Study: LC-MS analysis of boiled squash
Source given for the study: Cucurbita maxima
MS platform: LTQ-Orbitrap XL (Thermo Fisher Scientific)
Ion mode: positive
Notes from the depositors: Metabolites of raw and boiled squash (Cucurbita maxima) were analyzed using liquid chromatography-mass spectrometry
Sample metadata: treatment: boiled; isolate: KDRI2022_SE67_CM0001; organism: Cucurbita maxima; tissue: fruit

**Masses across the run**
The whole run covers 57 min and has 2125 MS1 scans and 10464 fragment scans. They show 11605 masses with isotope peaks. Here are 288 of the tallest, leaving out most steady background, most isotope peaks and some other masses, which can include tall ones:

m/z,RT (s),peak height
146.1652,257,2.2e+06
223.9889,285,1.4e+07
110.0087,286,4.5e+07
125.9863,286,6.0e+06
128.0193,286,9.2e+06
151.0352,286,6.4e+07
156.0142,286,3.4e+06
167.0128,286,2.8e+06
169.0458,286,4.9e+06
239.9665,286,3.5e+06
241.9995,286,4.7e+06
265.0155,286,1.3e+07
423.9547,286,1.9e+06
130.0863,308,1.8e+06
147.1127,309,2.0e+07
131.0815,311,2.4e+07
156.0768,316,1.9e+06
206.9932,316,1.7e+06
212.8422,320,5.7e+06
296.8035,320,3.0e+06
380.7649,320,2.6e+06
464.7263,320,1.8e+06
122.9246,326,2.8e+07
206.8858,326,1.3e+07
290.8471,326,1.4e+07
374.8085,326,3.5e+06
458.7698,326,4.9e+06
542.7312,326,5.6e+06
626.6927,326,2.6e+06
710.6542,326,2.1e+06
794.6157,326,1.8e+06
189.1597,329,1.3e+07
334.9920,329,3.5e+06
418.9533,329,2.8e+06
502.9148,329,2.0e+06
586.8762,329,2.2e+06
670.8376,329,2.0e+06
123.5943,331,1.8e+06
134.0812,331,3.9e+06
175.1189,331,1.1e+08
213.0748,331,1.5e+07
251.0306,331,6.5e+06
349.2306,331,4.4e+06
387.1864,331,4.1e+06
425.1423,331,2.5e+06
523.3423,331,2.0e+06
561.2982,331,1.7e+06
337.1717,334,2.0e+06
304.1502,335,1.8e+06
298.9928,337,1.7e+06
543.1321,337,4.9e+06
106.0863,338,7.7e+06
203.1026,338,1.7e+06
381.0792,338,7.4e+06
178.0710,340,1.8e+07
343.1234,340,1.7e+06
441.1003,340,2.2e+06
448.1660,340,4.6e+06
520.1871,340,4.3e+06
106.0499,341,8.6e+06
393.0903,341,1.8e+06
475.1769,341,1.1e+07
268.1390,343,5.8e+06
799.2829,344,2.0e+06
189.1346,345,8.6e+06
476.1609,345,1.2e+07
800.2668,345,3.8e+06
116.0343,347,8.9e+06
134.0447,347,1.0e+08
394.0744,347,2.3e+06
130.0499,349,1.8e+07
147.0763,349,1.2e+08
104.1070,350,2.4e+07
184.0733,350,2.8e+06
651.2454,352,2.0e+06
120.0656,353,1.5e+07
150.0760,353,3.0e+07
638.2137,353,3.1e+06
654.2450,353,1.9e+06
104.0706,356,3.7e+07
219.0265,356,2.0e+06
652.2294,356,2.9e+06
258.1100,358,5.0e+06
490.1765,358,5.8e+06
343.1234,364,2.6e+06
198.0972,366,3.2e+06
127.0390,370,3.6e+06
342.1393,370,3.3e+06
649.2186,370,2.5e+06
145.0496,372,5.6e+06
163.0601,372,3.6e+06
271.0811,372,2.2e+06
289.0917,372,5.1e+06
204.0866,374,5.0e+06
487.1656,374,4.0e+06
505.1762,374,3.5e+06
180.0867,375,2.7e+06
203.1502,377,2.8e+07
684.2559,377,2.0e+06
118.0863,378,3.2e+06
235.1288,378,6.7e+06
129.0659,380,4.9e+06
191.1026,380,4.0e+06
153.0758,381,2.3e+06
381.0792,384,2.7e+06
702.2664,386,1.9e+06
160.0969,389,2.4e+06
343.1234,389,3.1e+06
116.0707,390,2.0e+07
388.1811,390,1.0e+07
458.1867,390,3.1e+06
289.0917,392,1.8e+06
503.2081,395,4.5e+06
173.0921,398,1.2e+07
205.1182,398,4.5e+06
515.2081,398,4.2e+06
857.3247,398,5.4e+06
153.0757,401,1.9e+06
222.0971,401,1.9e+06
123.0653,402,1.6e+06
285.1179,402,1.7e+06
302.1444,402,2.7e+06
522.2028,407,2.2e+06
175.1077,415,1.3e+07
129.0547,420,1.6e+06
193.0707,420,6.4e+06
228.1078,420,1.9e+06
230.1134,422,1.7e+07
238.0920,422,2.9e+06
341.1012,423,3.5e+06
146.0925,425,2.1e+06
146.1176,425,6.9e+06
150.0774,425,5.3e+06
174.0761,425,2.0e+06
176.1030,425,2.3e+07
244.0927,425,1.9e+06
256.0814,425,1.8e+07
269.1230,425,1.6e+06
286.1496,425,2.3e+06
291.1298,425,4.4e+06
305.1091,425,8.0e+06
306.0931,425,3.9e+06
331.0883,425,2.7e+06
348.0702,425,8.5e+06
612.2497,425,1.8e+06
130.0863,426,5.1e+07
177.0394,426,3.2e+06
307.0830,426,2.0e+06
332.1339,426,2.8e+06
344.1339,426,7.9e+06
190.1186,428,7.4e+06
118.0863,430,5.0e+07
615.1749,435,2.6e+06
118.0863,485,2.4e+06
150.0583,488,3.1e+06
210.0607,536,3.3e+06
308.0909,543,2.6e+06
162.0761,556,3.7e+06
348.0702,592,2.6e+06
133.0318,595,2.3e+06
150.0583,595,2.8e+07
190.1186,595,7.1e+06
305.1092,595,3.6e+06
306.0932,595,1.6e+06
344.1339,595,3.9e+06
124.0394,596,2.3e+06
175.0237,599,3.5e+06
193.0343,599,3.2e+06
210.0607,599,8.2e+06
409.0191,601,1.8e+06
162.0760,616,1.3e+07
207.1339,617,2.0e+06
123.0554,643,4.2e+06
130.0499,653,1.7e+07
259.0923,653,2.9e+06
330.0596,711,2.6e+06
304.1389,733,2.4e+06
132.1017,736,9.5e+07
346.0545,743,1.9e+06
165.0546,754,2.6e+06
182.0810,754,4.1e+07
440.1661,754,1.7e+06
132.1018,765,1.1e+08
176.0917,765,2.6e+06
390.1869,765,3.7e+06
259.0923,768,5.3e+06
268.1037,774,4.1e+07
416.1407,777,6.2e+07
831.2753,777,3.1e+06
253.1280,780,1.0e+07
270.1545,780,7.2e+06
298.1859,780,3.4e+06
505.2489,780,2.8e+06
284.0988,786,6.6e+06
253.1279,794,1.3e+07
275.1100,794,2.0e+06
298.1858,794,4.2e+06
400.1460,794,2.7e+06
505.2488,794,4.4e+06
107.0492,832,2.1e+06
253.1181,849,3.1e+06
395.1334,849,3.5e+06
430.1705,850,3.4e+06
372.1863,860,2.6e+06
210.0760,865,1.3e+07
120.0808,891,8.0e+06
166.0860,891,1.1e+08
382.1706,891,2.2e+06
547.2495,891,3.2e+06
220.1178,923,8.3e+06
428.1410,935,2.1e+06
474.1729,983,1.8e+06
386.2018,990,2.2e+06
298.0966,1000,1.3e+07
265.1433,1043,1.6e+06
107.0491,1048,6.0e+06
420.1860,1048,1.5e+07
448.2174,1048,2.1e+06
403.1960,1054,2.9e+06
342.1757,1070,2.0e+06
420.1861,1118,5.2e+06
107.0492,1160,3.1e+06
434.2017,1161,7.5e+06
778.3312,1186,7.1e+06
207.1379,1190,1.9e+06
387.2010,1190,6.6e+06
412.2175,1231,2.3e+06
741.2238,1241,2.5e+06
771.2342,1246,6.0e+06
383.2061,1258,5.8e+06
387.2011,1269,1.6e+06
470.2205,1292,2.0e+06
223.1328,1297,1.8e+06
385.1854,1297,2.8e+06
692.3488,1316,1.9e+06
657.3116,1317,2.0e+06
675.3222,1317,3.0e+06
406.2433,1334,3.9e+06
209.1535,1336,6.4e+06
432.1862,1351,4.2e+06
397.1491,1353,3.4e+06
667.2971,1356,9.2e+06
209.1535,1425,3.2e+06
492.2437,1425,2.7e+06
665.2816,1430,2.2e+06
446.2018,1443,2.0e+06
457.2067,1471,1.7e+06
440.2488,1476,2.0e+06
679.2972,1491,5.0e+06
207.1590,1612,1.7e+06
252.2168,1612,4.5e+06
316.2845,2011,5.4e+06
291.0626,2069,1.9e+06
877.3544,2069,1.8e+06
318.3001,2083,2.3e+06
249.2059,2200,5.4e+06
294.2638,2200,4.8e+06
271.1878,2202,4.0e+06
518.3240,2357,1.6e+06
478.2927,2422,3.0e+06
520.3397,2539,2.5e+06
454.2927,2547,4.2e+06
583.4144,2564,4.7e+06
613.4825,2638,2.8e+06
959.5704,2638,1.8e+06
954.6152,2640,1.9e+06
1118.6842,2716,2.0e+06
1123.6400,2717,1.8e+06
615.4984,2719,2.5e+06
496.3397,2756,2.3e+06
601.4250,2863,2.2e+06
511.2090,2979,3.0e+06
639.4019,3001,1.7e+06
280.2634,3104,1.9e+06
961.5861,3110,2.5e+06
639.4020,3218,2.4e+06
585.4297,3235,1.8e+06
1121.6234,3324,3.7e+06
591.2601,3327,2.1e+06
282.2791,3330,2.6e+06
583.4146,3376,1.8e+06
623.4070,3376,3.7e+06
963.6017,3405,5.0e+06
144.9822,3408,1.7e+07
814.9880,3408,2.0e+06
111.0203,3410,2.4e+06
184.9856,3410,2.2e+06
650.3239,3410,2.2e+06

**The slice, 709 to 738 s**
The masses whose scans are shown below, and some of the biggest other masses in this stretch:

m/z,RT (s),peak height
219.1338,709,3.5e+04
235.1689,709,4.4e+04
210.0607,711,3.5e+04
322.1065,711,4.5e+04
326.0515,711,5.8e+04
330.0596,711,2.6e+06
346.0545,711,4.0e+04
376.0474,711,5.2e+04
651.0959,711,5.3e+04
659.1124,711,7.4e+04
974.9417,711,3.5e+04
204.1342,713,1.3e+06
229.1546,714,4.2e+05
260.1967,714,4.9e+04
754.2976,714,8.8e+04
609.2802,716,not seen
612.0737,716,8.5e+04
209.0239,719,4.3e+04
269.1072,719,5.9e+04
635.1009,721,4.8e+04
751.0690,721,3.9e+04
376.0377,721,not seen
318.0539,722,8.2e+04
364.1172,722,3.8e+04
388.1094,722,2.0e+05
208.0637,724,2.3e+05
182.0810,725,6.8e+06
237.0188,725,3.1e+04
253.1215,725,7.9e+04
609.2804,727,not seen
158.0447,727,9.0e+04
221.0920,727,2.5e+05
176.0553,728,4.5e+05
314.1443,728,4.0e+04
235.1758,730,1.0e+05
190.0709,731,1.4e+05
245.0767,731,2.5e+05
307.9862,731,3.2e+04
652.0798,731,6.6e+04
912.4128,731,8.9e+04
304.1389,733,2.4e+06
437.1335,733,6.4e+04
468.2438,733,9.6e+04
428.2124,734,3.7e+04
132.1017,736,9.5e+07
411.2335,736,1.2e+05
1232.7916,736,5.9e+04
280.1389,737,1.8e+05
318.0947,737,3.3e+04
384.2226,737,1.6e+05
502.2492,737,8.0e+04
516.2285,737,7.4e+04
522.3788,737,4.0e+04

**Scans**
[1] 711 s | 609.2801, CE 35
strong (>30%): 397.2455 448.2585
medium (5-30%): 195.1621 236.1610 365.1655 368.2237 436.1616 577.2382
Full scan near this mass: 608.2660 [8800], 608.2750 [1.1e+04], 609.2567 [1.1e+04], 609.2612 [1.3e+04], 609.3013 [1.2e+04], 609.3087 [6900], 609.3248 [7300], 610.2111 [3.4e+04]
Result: [M+H]+ of C33H40N2O9; best candidate, uncertain: Reserpine, COC(=O)C1C2CC3c4[nH]c5cc(OC)ccc5c4CCN3CC2CC(OC(=O)c2cc(OC)c(OC)c(OC)c2)C1OC. A better scan would help confirm this. (p = 0.55).
Annotated peaks: m/z 436.1616 C21H26NO9+; m/z 368.2237 C23H30NO3+
Candidates for C33H40N2O9 [M+H]+, with the chance of each: Reserpine, COC(=O)C1C2CC3c4[nH]c5cc(OC)ccc5c4CCN3CC2CC(OC(=O)c2cc(OC)c(OC)c(OC)c2)C1OC 0.55; Methoserpidine, COC(=O)C1C2CC3c4[nH]c5ccc(OC)cc5c4CCN3CC2CC(OC(=O)c2cc(OC)c(OC)c(OC)c2)C1OC 0.06; none of these 0.39

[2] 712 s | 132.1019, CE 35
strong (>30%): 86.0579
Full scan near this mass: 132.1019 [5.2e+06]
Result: Ion formula probably C6H14NO2+. Much of the strong signal is not assigned to this ion.

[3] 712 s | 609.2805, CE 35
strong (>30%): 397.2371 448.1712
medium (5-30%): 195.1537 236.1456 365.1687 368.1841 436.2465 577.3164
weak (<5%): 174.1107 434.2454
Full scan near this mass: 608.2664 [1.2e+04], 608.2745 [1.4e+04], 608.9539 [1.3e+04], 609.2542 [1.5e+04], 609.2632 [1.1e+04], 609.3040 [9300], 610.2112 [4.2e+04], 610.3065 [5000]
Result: Likely Reserpine, COC(=O)C1C2CC3c4[nH]c5cc(OC)ccc5c4CCN3CC2CC(OC(=O)c2cc(OC)c(OC)c(OC)c2)C1OC (C33H40N2O9, [M+H]+). A better scan would help confirm this. (p = 0.82).
Annotated peaks: m/z 436.2465 C27H34NO4+; m/z 368.1841 C22H26NO4+; m/z 365.1687 C18H25N2O6+; m/z 236.1456 C17H18N+
Candidates for C33H40N2O9 [M+H]+, with the chance of each: Reserpine, COC(=O)C1C2CC3c4[nH]c5cc(OC)ccc5c4CCN3CC2CC(OC(=O)c2cc(OC)c(OC)c(OC)c2)C1OC 0.82; none of these 0.18

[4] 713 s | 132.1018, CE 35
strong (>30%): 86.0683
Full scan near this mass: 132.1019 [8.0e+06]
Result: The ion is C6H14NO2+. A better scan would help confirm this. Much of the strong signal is not assigned to this ion.

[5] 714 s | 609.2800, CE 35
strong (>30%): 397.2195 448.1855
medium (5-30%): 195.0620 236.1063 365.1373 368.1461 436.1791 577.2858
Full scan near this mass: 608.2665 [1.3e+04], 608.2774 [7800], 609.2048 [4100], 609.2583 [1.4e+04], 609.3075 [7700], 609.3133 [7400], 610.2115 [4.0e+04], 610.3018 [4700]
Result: The ion is C33H41N2O9+. (p = 0.92).
Annotated peaks: m/z 436.1791 C25H26NO6+; m/z 236.1063 C16H14NO+; m/z 195.0620 C5H11N2O6+

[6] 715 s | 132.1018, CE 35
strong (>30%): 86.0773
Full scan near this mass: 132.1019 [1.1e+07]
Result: Ion formula probably C6H14NO2+. A better scan would help confirm this. Much of the strong signal is not assigned to this ion.

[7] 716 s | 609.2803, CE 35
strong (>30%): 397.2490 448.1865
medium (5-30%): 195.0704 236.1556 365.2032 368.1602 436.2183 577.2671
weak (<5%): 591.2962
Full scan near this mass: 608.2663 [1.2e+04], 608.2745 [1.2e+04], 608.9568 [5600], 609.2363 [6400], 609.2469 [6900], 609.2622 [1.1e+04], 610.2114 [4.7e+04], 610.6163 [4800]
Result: Likely Reserpine, COC(=O)C1C2CC3c4[nH]c5cc(OC)ccc5c4CCN3CC2CC(OC(=O)c2cc(OC)c(OC)c(OC)c2)C1OC (C33H40N2O9, [M+H]+). A better scan would help confirm this. (p = 0.82).
Annotated peaks: m/z 365.2032 C26H25N2+
Candidates for C33H40N2O9 [M+H]+, with the chance of each: Reserpine, COC(=O)C1C2CC3c4[nH]c5cc(OC)ccc5c4CCN3CC2CC(OC(=O)c2cc(OC)c(OC)c(OC)c2)C1OC 0.82; none of these 0.18

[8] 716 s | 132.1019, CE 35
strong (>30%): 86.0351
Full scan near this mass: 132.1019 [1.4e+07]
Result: Ion formula probably C6H14NO2+. A better scan would help confirm this. (p = 0.88)

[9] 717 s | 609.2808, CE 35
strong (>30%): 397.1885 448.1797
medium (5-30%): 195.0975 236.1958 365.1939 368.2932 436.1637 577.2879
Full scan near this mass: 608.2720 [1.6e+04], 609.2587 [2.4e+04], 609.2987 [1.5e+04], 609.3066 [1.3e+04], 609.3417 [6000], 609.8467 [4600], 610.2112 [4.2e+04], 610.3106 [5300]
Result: [M+H]+ of C33H40N2O9; best candidate, uncertain: Reserpine, COC(=O)C1C2CC3c4[nH]c5cc(OC)ccc5c4CCN3CC2CC(OC(=O)c2cc(OC)c(OC)c(OC)c2)C1OC. A better scan would help confirm this. (p = 0.66).
Annotated peaks: m/z 448.1797 C26H26NO6+; m/z 195.0975 C6H15N2O5+
Candidates for C33H40N2O9 [M+H]+, with the chance of each: Reserpine, COC(=O)C1C2CC3c4[nH]c5cc(OC)ccc5c4CCN3CC2CC(OC(=O)c2cc(OC)c(OC)c(OC)c2)C1OC 0.66; Methoserpidine, COC(=O)C1C2CC3c4[nH]c5ccc(OC)cc5c4CCN3CC2CC(OC(=O)c2cc(OC)c(OC)c(OC)c2)C1OC 0.16; COC(=O)C1C(OC)C(OC(=O)c2cc(OC)c(OC)c(OC)c2)CC2CCN3CCc4c([nH]c5cc(OC)ccc45)C3C21 0.05; none of these 0.13

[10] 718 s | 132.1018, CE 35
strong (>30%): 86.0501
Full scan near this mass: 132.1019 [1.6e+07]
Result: Ion formula probably C6H14NO2+. A better scan would help confirm this. Much of the strong signal is not assigned to this ion.

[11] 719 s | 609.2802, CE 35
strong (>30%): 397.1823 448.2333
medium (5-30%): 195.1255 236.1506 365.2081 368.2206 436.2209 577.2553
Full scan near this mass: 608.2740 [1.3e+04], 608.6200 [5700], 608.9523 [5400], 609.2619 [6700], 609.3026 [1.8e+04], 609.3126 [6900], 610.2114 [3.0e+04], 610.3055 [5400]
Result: [M+H]+ of C33H40N2O9; best candidate, uncertain: Reserpine, COC(=O)C1C2CC3c4[nH]c5cc(OC)ccc5c4CCN3CC2CC(OC(=O)c2cc(OC)c(OC)c(OC)c2)C1OC. A better scan would help confirm this. (p = 0.63).
Annotated peaks: m/z 577.2553 C32H37N2O8+; m/z 448.2333 C24H34NO7+; m/z 368.2206 C23H30NO3+; m/z 236.1506 C10H22NO5+
Candidates for C33H40N2O9 [M+H]+, with the chance of each: Reserpine, COC(=O)C1C2CC3c4[nH]c5cc(OC)ccc5c4CCN3CC2CC(OC(=O)c2cc(OC)c(OC)c(OC)c2)C1OC 0.63; Methoserpidine, COC(=O)C1C2CC3c4[nH]c5ccc(OC)cc5c4CCN3CC2CC(OC(=O)c2cc(OC)c(OC)c(OC)c2)C1OC 0.14; COC(=O)C1C(OC)C(OC(=O)c2cc(OC)c(OC)c(OC)c2)CC2CCN3CCc4c([nH]c5cc(OC)ccc45)C3C21 0.05; none of these 0.18

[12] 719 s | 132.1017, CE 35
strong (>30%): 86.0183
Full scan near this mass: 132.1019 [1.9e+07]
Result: Ion formula probably C6H14NO2+. Much of the strong signal is not assigned to this ion.

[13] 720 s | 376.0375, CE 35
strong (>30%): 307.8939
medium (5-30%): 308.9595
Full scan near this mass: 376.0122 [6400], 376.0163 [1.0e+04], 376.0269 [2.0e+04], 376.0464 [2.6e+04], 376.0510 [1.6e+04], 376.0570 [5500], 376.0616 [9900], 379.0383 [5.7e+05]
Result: Ion formula probably C15H17Cl3N3O2+. Much of the strong signal is not assigned to this ion.

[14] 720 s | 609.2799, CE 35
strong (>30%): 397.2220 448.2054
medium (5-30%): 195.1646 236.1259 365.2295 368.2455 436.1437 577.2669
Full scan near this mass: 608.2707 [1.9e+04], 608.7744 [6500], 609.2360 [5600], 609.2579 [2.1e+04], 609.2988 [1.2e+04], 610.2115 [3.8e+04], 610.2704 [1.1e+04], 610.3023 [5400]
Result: Ion formula probably C33H41N2O9+. A better scan would help confirm this. (p = 0.64)

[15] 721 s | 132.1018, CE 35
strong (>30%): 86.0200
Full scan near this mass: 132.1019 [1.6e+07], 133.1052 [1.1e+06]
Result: Ion formula probably C6H14NO2+. A better scan would help confirm this. Much of the strong signal is not assigned to this ion.

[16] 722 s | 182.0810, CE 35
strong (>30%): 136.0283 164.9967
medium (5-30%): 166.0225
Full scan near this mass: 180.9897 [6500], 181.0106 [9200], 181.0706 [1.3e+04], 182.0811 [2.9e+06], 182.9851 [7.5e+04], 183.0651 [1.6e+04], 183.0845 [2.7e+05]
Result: The ion is C9H12NO3+. A better scan would help confirm this. Much of the strong signal is not assigned to this ion.

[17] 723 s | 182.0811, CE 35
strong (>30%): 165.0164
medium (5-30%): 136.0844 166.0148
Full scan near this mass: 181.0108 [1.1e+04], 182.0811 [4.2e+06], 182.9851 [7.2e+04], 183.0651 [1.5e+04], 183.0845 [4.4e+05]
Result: Ion formula probably C9H12NO3+. A better scan would help confirm this. Much of the strong signal is not assigned to this ion.

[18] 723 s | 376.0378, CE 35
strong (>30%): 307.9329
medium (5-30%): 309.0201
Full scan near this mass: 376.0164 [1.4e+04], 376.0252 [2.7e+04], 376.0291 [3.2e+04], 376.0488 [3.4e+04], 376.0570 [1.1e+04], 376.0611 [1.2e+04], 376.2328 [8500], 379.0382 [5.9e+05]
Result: Ion formula probably C15H17Cl3N3O2+. Much of the strong signal is not assigned to this ion.

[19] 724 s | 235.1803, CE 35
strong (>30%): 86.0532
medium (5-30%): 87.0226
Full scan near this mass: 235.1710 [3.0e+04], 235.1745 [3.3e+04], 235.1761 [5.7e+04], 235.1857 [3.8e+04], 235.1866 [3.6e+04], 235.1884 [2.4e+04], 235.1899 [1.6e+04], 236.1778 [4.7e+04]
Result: Ion formula probably C14H23N2O+. Much of the strong signal is not assigned to this ion.

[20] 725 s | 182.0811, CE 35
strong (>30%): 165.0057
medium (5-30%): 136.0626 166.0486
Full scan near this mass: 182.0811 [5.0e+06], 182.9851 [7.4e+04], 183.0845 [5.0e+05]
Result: Ion formula probably C9H12NO3+. A better scan would help confirm this. Much of the strong signal is not assigned to this ion.

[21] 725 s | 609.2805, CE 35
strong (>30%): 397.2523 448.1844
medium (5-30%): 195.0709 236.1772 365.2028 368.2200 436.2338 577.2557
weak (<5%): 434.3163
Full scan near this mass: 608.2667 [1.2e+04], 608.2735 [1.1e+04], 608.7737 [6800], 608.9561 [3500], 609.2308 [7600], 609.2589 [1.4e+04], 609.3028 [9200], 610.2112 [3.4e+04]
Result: Ion formula probably C33H41N2O9+. (p = 0.61).
Annotated peaks: m/z 577.2557 C32H37N2O8+; m/z 436.2338 C23H34NO7+; m/z 368.2200 C23H30NO3+; m/z 365.2028 C26H25N2+
Candidates for C33H40N2O9 [M+H]+, with the chance of each: Methoserpidine, COC(=O)C1C2CC3c4[nH]c5ccc(OC)cc5c4CCN3CC2CC(OC(=O)c2cc(OC)c(OC)c(OC)c2)C1OC 0.29; Reserpine, COC(=O)C1C2CC3c4[nH]c5cc(OC)ccc5c4CCN3CC2CC(OC(=O)c2cc(OC)c(OC)c(OC)c2)C1OC 0.07; none of these 0.64

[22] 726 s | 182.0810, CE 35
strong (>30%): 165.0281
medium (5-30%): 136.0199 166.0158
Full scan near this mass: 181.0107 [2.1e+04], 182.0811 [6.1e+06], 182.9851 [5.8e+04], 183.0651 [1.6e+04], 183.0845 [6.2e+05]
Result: The ion is C9H12NO3+. A better scan would help confirm this. Much of the strong signal is not assigned to this ion.

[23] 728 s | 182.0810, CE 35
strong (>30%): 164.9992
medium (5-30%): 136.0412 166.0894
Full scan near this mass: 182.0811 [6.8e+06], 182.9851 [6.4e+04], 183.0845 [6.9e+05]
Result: The ion is C9H12NO3+. A better scan would help confirm this. Much of the strong signal is not assigned to this ion.

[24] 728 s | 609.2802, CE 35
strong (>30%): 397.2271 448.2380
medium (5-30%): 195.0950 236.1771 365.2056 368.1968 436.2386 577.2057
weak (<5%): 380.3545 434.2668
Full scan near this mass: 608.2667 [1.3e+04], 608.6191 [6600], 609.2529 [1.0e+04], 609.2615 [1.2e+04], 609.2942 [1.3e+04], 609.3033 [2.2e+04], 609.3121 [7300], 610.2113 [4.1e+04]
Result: [M+H]+ of C33H40N2O9; probably Reserpine, COC(=O)C1C2CC3c4[nH]c5cc(OC)ccc5c4CCN3CC2CC(OC(=O)c2cc(OC)c(OC)c(OC)c2)C1OC or a near isomer. A better scan would help confirm this. (p = 0.71).
Annotated peaks: m/z 397.2271 C27H29N2O+; m/z 365.2056 C19H29N2O5+
Candidates for C33H40N2O9 [M+H]+, with the chance of each: Reserpine, COC(=O)C1C2CC3c4[nH]c5cc(OC)ccc5c4CCN3CC2CC(OC(=O)c2cc(OC)c(OC)c(OC)c2)C1OC 0.32; Methoserpidine, COC(=O)C1C2CC3c4[nH]c5ccc(OC)cc5c4CCN3CC2CC(OC(=O)c2cc(OC)c(OC)c(OC)c2)C1OC 0.16; none of these 0.52

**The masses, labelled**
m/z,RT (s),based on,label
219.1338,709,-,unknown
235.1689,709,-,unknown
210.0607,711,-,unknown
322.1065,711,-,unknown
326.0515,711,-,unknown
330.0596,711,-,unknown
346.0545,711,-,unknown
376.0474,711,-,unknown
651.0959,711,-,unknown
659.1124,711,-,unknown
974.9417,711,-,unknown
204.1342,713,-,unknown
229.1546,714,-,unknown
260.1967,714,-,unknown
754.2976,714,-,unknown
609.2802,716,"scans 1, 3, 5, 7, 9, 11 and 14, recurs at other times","likely Reserpine, C33H40N2O9 [M+H]+, often an added standard (not in the survey scan, so doubtful) (perhaps background, or a peak's tail)"
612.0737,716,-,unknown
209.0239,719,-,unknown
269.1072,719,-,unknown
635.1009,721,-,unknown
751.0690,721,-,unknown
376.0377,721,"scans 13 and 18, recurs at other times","tentatively C15H17Cl3N3O2+ (the spectrum may be mixed) (not in the survey scan, so doubtful) (perhaps background, or a peak's tail)"
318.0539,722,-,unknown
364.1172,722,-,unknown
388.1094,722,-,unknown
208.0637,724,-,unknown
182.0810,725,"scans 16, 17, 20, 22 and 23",probably C9H12NO3+ (the spectrum may be mixed)
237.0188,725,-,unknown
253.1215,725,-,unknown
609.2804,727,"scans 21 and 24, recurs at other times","likely Reserpine or an isomer, C33H40N2O9 [M+H]+, often an added standard (not in the survey scan, so doubtful) (perhaps background, or a peak's tail)"
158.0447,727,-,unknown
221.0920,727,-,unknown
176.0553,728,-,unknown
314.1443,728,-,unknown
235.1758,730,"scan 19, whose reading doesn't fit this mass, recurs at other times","unknown (perhaps background, or a peak's tail)"
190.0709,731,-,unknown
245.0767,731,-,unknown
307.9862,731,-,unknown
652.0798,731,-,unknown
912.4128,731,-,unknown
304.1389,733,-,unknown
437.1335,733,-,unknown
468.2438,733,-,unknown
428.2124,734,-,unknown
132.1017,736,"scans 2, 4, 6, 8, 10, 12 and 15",tentatively C6H14NO2+ (the spectrum may be mixed)
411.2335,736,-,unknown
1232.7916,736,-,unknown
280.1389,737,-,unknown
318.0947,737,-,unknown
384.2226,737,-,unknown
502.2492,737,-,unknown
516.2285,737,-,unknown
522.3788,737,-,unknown